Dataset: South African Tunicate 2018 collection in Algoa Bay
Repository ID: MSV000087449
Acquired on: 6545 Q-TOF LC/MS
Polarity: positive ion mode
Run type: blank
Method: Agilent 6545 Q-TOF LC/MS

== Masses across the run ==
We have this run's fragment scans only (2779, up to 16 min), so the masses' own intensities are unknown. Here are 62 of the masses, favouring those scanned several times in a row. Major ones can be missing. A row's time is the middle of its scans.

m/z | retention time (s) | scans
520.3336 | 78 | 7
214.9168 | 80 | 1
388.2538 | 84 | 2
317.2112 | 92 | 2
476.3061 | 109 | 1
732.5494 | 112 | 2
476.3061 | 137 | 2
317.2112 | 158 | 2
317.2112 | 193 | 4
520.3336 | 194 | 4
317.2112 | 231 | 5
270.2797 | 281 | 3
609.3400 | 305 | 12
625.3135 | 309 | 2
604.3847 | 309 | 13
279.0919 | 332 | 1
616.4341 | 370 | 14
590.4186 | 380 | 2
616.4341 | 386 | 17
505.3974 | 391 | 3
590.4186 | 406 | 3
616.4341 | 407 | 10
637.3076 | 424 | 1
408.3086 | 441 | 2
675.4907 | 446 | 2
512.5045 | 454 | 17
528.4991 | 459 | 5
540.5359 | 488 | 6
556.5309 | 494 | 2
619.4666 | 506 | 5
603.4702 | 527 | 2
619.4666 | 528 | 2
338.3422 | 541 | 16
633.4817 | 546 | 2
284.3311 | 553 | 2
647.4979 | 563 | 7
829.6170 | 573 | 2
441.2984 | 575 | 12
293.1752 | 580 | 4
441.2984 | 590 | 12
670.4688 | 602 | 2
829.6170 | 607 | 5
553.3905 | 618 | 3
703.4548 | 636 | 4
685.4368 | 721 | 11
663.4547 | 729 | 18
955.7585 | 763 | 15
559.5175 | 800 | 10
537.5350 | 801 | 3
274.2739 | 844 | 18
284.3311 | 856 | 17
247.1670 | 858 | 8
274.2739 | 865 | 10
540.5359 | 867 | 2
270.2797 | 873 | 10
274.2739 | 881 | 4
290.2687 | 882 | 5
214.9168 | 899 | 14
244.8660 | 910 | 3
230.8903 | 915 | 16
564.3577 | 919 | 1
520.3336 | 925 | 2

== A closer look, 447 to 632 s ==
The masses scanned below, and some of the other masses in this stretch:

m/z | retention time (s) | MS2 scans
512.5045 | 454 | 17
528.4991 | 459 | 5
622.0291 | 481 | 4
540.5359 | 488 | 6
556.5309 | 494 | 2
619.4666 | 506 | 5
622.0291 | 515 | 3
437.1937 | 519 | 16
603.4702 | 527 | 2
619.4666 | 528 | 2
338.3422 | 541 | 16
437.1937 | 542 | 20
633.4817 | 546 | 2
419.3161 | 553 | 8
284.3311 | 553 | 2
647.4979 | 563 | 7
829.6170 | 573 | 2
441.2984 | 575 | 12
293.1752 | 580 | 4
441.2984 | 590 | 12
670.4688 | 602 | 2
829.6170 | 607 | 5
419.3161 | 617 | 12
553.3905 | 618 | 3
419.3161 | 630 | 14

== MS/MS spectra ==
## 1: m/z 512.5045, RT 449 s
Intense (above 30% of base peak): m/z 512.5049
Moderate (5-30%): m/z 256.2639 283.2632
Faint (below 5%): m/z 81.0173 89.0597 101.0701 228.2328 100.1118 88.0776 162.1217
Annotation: Ion formula C32H66NO3+; adduct and structure open. Class: Fatty Acyls.
Possible structures for C32H65NO3 [M+H]+ (probability):
- 2-[dodecyl(2-hydroxyethyl)amino]ethyl hexadecanoate, CCCCCCCCCCCCCCCC(=O)OCCN(CCO)CCCCCCCCCCCC 14%
- not listed 86%
Peak assignments:
- 100.1118 = C6H14N+
- 228.2328 = C14H30NO+
- 256.2639 = C16H34NO+
- 283.2632 = C18H35O2+
- 512.5049 = precursor

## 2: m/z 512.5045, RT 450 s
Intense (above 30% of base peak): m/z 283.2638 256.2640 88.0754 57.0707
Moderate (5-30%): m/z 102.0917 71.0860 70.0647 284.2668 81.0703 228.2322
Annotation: Ion formula C32H66NO3+; adduct and structure open. Class: Fatty Acyls.
Peak assignments:
- 57.0707 = C4H9+
- 71.0860 = C5H11+
- 81.0703 = C6H9+
- 228.2322 = C14H30NO+
- 256.2640 = C16H34NO+
- 283.2638 = C18H35O2+

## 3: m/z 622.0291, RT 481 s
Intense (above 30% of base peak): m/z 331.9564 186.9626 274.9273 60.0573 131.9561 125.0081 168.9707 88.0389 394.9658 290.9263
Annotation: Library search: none. Formula: undetermined. Small ions: 88.0389 C3H6NO2+.

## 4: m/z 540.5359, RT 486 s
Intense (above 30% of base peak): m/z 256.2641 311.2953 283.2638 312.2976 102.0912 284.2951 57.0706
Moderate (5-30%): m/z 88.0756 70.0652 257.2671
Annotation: Ion formula C34H70NO3+; adduct and structure open.
Peak assignments:
- 57.0706 = C4H9+
- 70.0652 = C4H8N+
- 88.0756 = C4H10NO+
- 102.0912 = C5H12NO+
- 256.2641 = C16H34NO+
- 283.2638 = C18H35O2+
- 284.2951 = C18H38NO+
- 311.2953 = C20H39O2+

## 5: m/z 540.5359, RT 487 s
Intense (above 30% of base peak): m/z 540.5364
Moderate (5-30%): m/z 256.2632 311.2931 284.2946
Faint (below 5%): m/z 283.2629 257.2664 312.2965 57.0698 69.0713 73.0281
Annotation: Ion formula C34H70NO3+; adduct and structure open.
Peak assignments:
- 57.0698 = C4H9+
- 73.0281 = C3H5O2+
- 256.2632 = C16H34NO+
- 283.2629 = C18H35O2+
- 284.2946 = C18H38NO+
- 311.2931 = C20H39O2+
- 540.5364 = precursor

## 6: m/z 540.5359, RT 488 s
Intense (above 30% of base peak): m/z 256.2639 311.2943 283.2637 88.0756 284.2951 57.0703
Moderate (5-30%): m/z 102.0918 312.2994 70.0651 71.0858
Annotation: Ion formula C34H70NO3+; adduct and structure open. Class: Fatty Acyls.
Peak assignments:
- 57.0703 = C4H9+
- 70.0651 = C4H8N+
- 71.0858 = C5H11+
- 88.0756 = C4H10NO+
- 102.0918 = C5H12NO+
- 256.2639 = C16H34NO+
- 283.2637 = C18H35O2+
- 284.2951 = C18H38NO+
- 311.2943 = C20H39O2+

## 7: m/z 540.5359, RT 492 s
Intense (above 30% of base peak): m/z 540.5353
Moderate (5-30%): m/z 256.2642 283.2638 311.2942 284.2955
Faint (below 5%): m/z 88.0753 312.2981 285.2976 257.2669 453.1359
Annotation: Ion formula C34H70NO3+; adduct and structure open.
Peak assignments:
- 88.0753 = C4H10NO+
- 256.2642 = C16H34NO+
- 283.2638 = C18H35O2+
- 284.2955 = C18H38NO+
- 311.2942 = C20H39O2+
- 540.5353 = precursor

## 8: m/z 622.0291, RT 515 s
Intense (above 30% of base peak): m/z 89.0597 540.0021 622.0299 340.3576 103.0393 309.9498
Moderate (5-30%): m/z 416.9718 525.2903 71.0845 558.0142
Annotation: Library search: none. Formula: undetermined. Losses from the precursor: CH2O2 + H2O to 558.0142. Small ions: 103.0393 C4H7O3+, 89.0597 C4H9O2+.

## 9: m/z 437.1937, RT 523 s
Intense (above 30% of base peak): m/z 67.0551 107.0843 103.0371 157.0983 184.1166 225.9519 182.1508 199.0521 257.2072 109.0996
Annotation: Tentative composition C24H30NaO6+. This scan alone may not settle the call.

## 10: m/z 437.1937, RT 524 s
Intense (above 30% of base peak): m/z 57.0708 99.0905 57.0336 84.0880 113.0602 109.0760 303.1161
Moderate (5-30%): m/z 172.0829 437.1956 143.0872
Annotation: Tentative composition C24H30NaO6+. This scan alone may not settle the call.

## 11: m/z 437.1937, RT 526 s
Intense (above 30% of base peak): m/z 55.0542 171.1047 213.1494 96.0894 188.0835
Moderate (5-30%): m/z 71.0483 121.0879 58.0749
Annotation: Tentative composition C24H30NaO6+. This scan alone may not settle the call.
Possible structures for C24H30O6 [M+Na]+ (probability):
- CC1CCC2C1C(OC(=O)C=Cc1ccccc1)C1(C)CC(OC(=O)CO)C2(C)O1 13%
- not listed 87%
Peak assignments:
- 55.0542 = C4H7+
- 71.0483 = C4H7O+
- 188.0835 = C12H12O2+•
- 213.1494 = C12H21O3+

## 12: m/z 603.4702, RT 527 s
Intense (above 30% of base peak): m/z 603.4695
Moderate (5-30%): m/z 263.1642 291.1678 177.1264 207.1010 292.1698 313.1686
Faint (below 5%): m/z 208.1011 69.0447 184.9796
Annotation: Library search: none. Formula: undetermined. Small ions: 69.0447 C3H5N2+.

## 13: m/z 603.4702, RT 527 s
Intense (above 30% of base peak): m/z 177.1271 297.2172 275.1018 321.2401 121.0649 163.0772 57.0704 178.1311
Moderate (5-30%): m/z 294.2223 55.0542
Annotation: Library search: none. Formula: undetermined. Small ions: 121.0649 C8H9O+, 57.0704 C4H9+, 55.0542 C4H7+.

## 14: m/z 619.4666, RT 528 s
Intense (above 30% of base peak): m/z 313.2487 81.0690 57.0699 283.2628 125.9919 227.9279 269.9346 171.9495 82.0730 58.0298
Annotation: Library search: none. Formula: undetermined. Small ions: 81.0690 C6H9+, 57.0699 C4H9+.

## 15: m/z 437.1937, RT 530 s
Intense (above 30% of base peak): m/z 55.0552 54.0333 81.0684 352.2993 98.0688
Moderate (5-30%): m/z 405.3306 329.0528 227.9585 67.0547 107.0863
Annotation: Tentative composition C24H30NaO6+. This scan alone may not settle the call.

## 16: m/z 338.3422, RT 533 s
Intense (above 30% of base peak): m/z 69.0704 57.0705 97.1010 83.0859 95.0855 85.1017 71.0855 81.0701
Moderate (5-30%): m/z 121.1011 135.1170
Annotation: C22H43NO, seen as [M+H]+: FA 22:1 amide.
Peak assignments:
- 57.0705 = C4H9+
- 69.0704 = C5H9+
- 71.0855 = C5H11+
- 81.0701 = C6H9+
- 83.0859 = C6H11+
- 85.1017 = C6H13+
- 95.0855 = C7H11+
- 97.1010 = C7H13+
- 121.1011 = C9H13+
- 135.1170 = C10H15+

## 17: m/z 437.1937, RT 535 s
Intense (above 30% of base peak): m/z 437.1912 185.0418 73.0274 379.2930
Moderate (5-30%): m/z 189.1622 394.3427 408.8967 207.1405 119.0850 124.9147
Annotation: Tentative composition C24H30NaO6+. This scan alone may not settle the call.
Possible structures for C24H30O6 [M+Na]+ (probability):
- Eplerenone, COC(=O)C1CC2=CC(=O)CCC2(C)C23OC2CC2(C)C(CCC24CCC(=O)O4)C13 19%
- not listed 81%
Peak assignments:
- 73.0274 = C3H5O2+
- 119.0850 = C9H11+
- 185.0418 = C6H10NaO5+
- 437.1912 = precursor

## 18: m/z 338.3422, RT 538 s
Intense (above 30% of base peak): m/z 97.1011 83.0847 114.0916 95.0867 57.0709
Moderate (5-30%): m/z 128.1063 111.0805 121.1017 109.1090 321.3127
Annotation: Ion formula C22H44NO+; adduct and structure open.
Peak assignments:
- 83.0847 = C6H11+
- 97.1011 = C7H13+
- 111.0805 = C7H11O+
- 114.0916 = C6H12NO+
- 121.1017 = C9H13+
- 128.1063 = C7H14NO+

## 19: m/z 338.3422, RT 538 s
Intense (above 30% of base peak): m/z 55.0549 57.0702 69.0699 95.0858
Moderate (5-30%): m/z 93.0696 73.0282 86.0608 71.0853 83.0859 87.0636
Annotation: Tentative composition C22H44NO+.
Possible structures for C22H43NO [M+H]+ (probability):
- 4-[(Z)-octadec-9-enyl]morpholine, CCCCCCCCC=CCCCCCCCCN1CCOCC1 19%
- not listed 81%
Peak assignments:
- 55.0549 = C4H7+
- 57.0702 = C4H9+
- 69.0699 = C5H9+
- 71.0853 = C5H11+
- 83.0859 = C6H11+
- 86.0608 = C4H8NO+
- 93.0696 = C7H9+
- 95.0858 = C7H11+

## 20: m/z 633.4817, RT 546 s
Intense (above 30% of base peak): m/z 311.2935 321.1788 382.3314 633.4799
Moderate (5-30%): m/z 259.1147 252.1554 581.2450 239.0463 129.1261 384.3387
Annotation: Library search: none. Formula: undetermined.

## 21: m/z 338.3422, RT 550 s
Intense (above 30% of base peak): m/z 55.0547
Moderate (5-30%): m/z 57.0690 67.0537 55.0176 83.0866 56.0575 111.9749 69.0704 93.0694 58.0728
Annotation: Ion formula C22H44NO+; adduct and structure open. Class: Fatty Acyls.
Peak assignments:
- 55.0176 = C3H3O+
- 55.0547 = C4H7+
- 57.0690 = C4H9+
- 67.0537 = C5H7+
- 69.0704 = C5H9+
- 93.0694 = C7H9+

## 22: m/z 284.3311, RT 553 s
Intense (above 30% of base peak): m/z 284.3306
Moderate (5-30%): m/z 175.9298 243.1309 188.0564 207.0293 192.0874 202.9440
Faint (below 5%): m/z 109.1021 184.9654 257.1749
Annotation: Ion formula C19H42N+; adduct and structure open. This scan alone may not settle the call.

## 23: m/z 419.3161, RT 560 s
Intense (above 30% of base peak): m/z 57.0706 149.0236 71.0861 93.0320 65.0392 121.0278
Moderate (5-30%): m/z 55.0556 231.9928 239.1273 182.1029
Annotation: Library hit: Diisononyl phthalate; C26H42O4; [M+H]+; C(CCCC(C)C)CCOC(=O)c1ccccc1C(=O)OCCCCCCC(C)C. Regioisomers cannot be ruled out by MS2.
Peak assignments:
- 57.0706 = C4H9+
- 65.0392 = C5H5+
- 71.0861 = C5H11+
- 121.0278 = C7H5O2+
- 149.0236 = C8H5O3+

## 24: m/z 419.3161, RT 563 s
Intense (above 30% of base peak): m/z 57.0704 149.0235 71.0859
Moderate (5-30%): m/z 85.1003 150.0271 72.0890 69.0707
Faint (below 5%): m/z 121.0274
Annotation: Putatively Diisononyl phthalate (C26H42O4, [M+H]+): CC(C)CCCCCCOC(=O)c1ccccc1C(=O)OCCCCCCC(C)C A positional isomer or stereoisomer could give the same spectrum. Belongs to Benzene and substituted derivatives.
Peak assignments:
- 57.0704 = C4H9+
- 71.0859 = C5H11+
- 85.1003 = C6H13+
- 121.0274 = C7H5O2+
- 149.0235 = C8H5O3+

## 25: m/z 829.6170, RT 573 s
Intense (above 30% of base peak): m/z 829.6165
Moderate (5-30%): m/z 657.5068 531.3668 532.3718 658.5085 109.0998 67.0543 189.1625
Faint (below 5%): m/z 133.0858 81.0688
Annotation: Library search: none. Formula: undetermined. Small ions: 67.0543 C5H7+.

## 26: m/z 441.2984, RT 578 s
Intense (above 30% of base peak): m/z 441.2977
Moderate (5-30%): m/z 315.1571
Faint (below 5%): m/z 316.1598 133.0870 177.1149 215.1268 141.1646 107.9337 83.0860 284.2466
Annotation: Ion formula C26H42NaO4+; adduct and structure open.
Possible structures for C26H42O4 [M+Na]+ (probability):
- Diisononyl phthalate, CC(C)CCCCCCOC(=O)c1ccccc1C(=O)OCCCCCCC(C)C 29%
- bis(2-ethylheptyl) benzene-1,2-dicarboxylate, CCCCCC(CC)COC(=O)c1ccccc1C(=O)OCC(CC)CCCCC 8%
- bis(2,5-dimethylheptyl) benzene-1,2-dicarboxylate, CCC(C)CCC(C)COC(=O)c1ccccc1C(=O)OCC(C)CCC(C)CC 7%
- bis(2-methyloctyl) benzene-1,2-dicarboxylate, CCCCCCC(C)COC(=O)c1ccccc1C(=O)OCC(C)CCCCCC 6%
- CCCCC(CC)CCOC(=O)c1ccccc1C(=O)OCC(C)CCC(C)CC 4%
- not listed 46%
Peak assignments:
- 83.0860 = C6H11+
- 141.1646 = C10H21+
- 215.1268 = C11H19O4+
- 315.1571 = C17H24NaO4+ (loss of C9H18)
- 441.2977 = precursor

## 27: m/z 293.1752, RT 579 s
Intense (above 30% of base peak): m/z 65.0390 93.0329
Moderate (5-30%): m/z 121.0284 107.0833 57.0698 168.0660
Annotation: C17H25O4+; most likely C17H24O4 as [M+H]+. No structure assigned. Class: Benzene and substituted derivatives.
Peak assignments:
- 57.0698 = C4H9+
- 65.0390 = C5H5+
- 93.0329 = C6H5O+
- 121.0284 = C7H5O2+ (loss of C10H20O2)

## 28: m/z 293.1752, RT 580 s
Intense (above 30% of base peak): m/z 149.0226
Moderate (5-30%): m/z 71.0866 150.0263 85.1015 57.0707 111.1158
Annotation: C17H25O4+; most likely C17H24O4 as [M+H]+. No structure assigned. Class: Benzene and substituted derivatives.
Possible structures for C17H24O4 [M+H]+ (probability):
- monoisononyl phthalate, CC(C)CCCCCCOC(=O)c1ccccc1C(=O)O 18%
- 2-nonoxycarbonylbenzoic acid, CCCCCCCCCOC(=O)c1ccccc1C(=O)O 17%
- not listed 65%
Peak assignments:
- 57.0707 = C4H9+
- 85.1015 = C6H13+
- 111.1158 = C8H15+ (loss of C9H10O4)
- 149.0226 = C8H5O3+ (loss of C9H20O)

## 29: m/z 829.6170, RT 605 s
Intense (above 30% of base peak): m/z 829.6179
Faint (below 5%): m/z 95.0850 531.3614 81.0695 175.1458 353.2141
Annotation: Reads as siloxane background ion. This scan alone may not settle the call.

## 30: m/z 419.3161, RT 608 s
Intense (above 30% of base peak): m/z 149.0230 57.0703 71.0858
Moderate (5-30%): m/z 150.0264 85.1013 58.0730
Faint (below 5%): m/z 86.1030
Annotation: Level 2: Diisononyl phthalate | C26H42O4 | [M+H]+ | CC(C)CCCCCCOC(=O)c1ccccc1C(=O)OCCCCCCC(C)C The isomer Maxacalcitol (C=C1C(=CC=C2CCCC3(C)C2CCC3C(C)OCCC(C)(C)O)CC(O)CC1O) fits about as well.
Peak assignments:
- 57.0703 = C4H9+
- 71.0858 = C5H11+
- 85.1013 = C6H13+
- 149.0230 = C8H5O3+

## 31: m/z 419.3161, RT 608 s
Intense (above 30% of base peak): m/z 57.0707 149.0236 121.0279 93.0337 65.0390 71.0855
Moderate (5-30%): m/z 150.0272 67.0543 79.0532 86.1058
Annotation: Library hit: Diisononyl phthalate; C26H42O4; [M+H]+; CC(C)CCCCCCOC(=O)c1ccccc1C(=O)OCCCCCCC(C)C. A positional isomer or stereoisomer could give the same spectrum.
Peak assignments:
- 57.0707 = C4H9+
- 65.0390 = C5H5+
- 71.0855 = C5H11+
- 93.0337 = C6H5O+
- 121.0279 = C7H5O2+
- 149.0236 = C8H5O3+

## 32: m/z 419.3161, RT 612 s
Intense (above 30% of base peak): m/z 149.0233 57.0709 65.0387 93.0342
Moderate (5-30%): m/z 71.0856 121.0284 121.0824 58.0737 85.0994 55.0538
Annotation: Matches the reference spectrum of Diisononyl phthalate. Formula C26H42O4, ion [M+H]+, structure CC(C)CCCCCCOC(=O)c1ccccc1C(=O)OCCCCCCC(C)C. No standard was run, so an isomer is possible. Class: Benzenoids / Benzene and substituted derivatives.
Peak assignments:
- 65.0387 = C5H5+
- 71.0856 = C5H11+
- 93.0342 = C6H5O+
- 121.0284 = C7H5O2+
- 149.0233 = C8H5O3+

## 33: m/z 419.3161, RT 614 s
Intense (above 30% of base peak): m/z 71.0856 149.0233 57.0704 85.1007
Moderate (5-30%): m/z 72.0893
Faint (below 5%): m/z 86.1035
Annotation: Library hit: Diisononyl phthalate; C26H42O4; [M+H]+; CC(C)CCCCCCOC(=O)c1ccccc1C(=O)OCCCCCCC(C)C. Could also be Maxacalcitol (C=C1C(=CC=C2CCCC3(C)C2CCC3C(C)OCCC(C)(C)O)CC(O)CC1O).
Peak assignments:
- 57.0704 = C4H9+
- 71.0856 = C5H11+
- 85.1007 = C6H13+
- 149.0233 = C8H5O3+

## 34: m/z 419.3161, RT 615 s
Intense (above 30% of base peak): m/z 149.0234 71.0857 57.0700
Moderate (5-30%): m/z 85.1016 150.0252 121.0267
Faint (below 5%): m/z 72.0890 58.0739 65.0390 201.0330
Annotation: Putatively Diisononyl phthalate (C26H42O4, [M+H]+): CC(C)CCCCCCOC(=O)c1ccccc1C(=O)OCCCCCCC(C)C A positional isomer or stereoisomer could give the same spectrum.
Peak assignments:
- 57.0700 = C4H9+
- 71.0857 = C5H11+
- 85.1016 = C6H13+
- 149.0234 = C8H5O3+

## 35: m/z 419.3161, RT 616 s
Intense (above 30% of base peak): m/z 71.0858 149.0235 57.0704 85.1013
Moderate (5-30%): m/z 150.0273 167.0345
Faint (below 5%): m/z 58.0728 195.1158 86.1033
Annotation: The ion is best explained as C26H43O4+.
Peak assignments:
- 57.0704 = C4H9+
- 71.0858 = C5H11+
- 85.1013 = C6H13+
- 149.0235 = C8H5O3+
- 167.0345 = C8H7O4+

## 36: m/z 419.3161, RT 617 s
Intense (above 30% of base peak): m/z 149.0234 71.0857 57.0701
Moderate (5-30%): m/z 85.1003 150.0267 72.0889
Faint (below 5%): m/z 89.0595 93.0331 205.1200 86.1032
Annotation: [M+H]+, C26H42O4, CC(C)CCCCCCOC(=O)c1ccccc1C(=O)OCCCCCCC(C)C, Diisononyl phthalate [level 2] A positional isomer or stereoisomer could give the same spectrum.
Peak assignments:
- 57.0701 = C4H9+
- 71.0857 = C5H11+
- 85.1003 = C6H13+
- 149.0234 = C8H5O3+

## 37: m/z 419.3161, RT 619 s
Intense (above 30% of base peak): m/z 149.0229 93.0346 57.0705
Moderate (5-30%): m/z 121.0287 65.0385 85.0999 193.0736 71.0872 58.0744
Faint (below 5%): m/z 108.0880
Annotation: [M+H]+, C26H42O4, c1cccc(C(=O)OCCCCCCC(C)C)c1C(=O)OCCCCCCC(C)C, Diisononyl phthalate [level 2] No standard was run, so an isomer is possible. Compound class: Benzenoids / Benzene and substituted derivatives.
Peak assignments:
- 57.0705 = C4H9+
- 65.0385 = C5H5+
- 121.0287 = C7H5O2+
- 149.0229 = C8H5O3+

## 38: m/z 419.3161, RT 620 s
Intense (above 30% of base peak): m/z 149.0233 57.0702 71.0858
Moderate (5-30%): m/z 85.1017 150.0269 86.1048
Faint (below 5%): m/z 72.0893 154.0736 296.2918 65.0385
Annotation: [M+H]+, C26H42O4, CC(C)CCCCCCOC(=O)c1ccccc1C(=O)OCCCCCCC(C)C, Diisononyl phthalate [level 2] Alternative with the same formula: Maxacalcitol (C=C1C(=CC=C2CCCC3(C)C2CCC3C(C)OCCC(C)(C)O)CC(O)CC1O). (Benzene and substituted derivatives).
Peak assignments:
- 57.0702 = C4H9+
- 65.0385 = C5H5+
- 71.0858 = C5H11+
- 85.1017 = C6H13+
- 149.0233 = C8H5O3+

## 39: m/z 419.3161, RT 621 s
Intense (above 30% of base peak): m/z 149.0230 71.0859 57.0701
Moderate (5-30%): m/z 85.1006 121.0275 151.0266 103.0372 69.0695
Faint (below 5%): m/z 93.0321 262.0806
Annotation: Putatively Diisononyl phthalate (C26H42O4, [M+H]+): CC(C)CCCCCCOC(=O)c1ccccc1C(=O)OCCCCCCC(C)C Stereochemistry is not determined.
Peak assignments:
- 57.0701 = C4H9+
- 71.0859 = C5H11+
- 85.1006 = C6H13+
- 121.0275 = C7H5O2+
- 149.0230 = C8H5O3+

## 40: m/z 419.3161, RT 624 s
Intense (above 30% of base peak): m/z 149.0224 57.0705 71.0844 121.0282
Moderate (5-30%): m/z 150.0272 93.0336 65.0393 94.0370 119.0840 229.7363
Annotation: [M+H]+, C26H42O4, C(CCCCCOC(=O)c1ccccc1C(=O)OCCCCCCC(C)C)C(C)C, Diisononyl phthalate [level 2] No standard was run, so an isomer is possible. Compound class: Benzene and substituted derivatives.
Peak assignments:
- 57.0705 = C4H9+
- 65.0393 = C5H5+
- 93.0336 = C6H5O+
- 121.0282 = C7H5O2+
- 149.0224 = C8H5O3+

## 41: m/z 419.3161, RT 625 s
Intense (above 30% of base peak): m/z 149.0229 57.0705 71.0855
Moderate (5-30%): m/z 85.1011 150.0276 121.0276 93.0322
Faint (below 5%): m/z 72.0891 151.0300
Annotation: Putatively Diisononyl phthalate (C26H42O4, [M+H]+): C(CCCC(C)C)CCOC(=O)c1ccccc1C(=O)OCCCCCCC(C)C Stereochemistry is not determined.
Peak assignments:
- 57.0705 = C4H9+
- 71.0855 = C5H11+
- 85.1011 = C6H13+
- 121.0276 = C7H5O2+
- 149.0229 = C8H5O3+

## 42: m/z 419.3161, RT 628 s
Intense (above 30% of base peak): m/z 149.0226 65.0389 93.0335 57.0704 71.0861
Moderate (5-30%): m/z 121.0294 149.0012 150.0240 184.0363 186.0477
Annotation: C26H42O4, seen as [M+H]+. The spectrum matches Diisononyl phthalate, CC(C)CCCCCCOC(=O)c1ccccc1C(=O)OCCCCCCC(C)C (MSI level 2). A positional isomer or stereoisomer could give the same spectrum. Belongs to Benzene and substituted derivatives.
Peak assignments:
- 57.0704 = C4H9+
- 65.0389 = C5H5+
- 71.0861 = C5H11+
- 93.0335 = C6H5O+
- 149.0226 = C8H5O3+

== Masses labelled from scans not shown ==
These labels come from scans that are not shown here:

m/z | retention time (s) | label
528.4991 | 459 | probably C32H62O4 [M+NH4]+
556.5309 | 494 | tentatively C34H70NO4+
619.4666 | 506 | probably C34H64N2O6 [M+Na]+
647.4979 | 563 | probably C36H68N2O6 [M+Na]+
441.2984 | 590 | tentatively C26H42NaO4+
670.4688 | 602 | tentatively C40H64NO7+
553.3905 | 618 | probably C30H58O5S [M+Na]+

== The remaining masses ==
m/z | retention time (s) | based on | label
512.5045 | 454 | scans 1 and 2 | C32H66NO3+
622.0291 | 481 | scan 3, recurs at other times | no label (perhaps background, or a peak's tail)
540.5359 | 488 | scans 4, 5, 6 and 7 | C34H70NO3+
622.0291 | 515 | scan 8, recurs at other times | no label (perhaps background, or a peak's tail)
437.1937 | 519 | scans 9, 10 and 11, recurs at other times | tentatively C24H30NaO6+ (perhaps background, or a peak's tail)
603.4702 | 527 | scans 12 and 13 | no label
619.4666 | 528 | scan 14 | no label
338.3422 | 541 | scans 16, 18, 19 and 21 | putatively FA 22:1 amide, C22H43NO [M+H]+, usually a lab contaminant
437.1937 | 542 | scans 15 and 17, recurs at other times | tentatively C24H30NaO6+ (perhaps background, or a peak's tail)
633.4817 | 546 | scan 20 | no label
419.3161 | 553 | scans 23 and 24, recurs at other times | putatively Diisononyl phthalate or an isomer, C26H42O4 [M+H]+, usually a lab contaminant (perhaps background, or a peak's tail)
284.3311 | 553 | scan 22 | probably C19H42N+
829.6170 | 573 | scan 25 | no label
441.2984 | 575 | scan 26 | C26H42NaO4+
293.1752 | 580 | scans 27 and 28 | probably C17H24O4 [M+H]+
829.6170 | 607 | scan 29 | probably a siloxane background ion
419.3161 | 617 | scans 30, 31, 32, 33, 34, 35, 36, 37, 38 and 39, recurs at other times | putatively Diisononyl phthalate or an isomer, C26H42O4 [M+H]+, usually a lab contaminant (perhaps background, or a peak's tail)
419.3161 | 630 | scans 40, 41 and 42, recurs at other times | putatively Diisononyl phthalate or an isomer, C26H42O4 [M+H]+, usually a lab contaminant (perhaps background, or a peak's tail)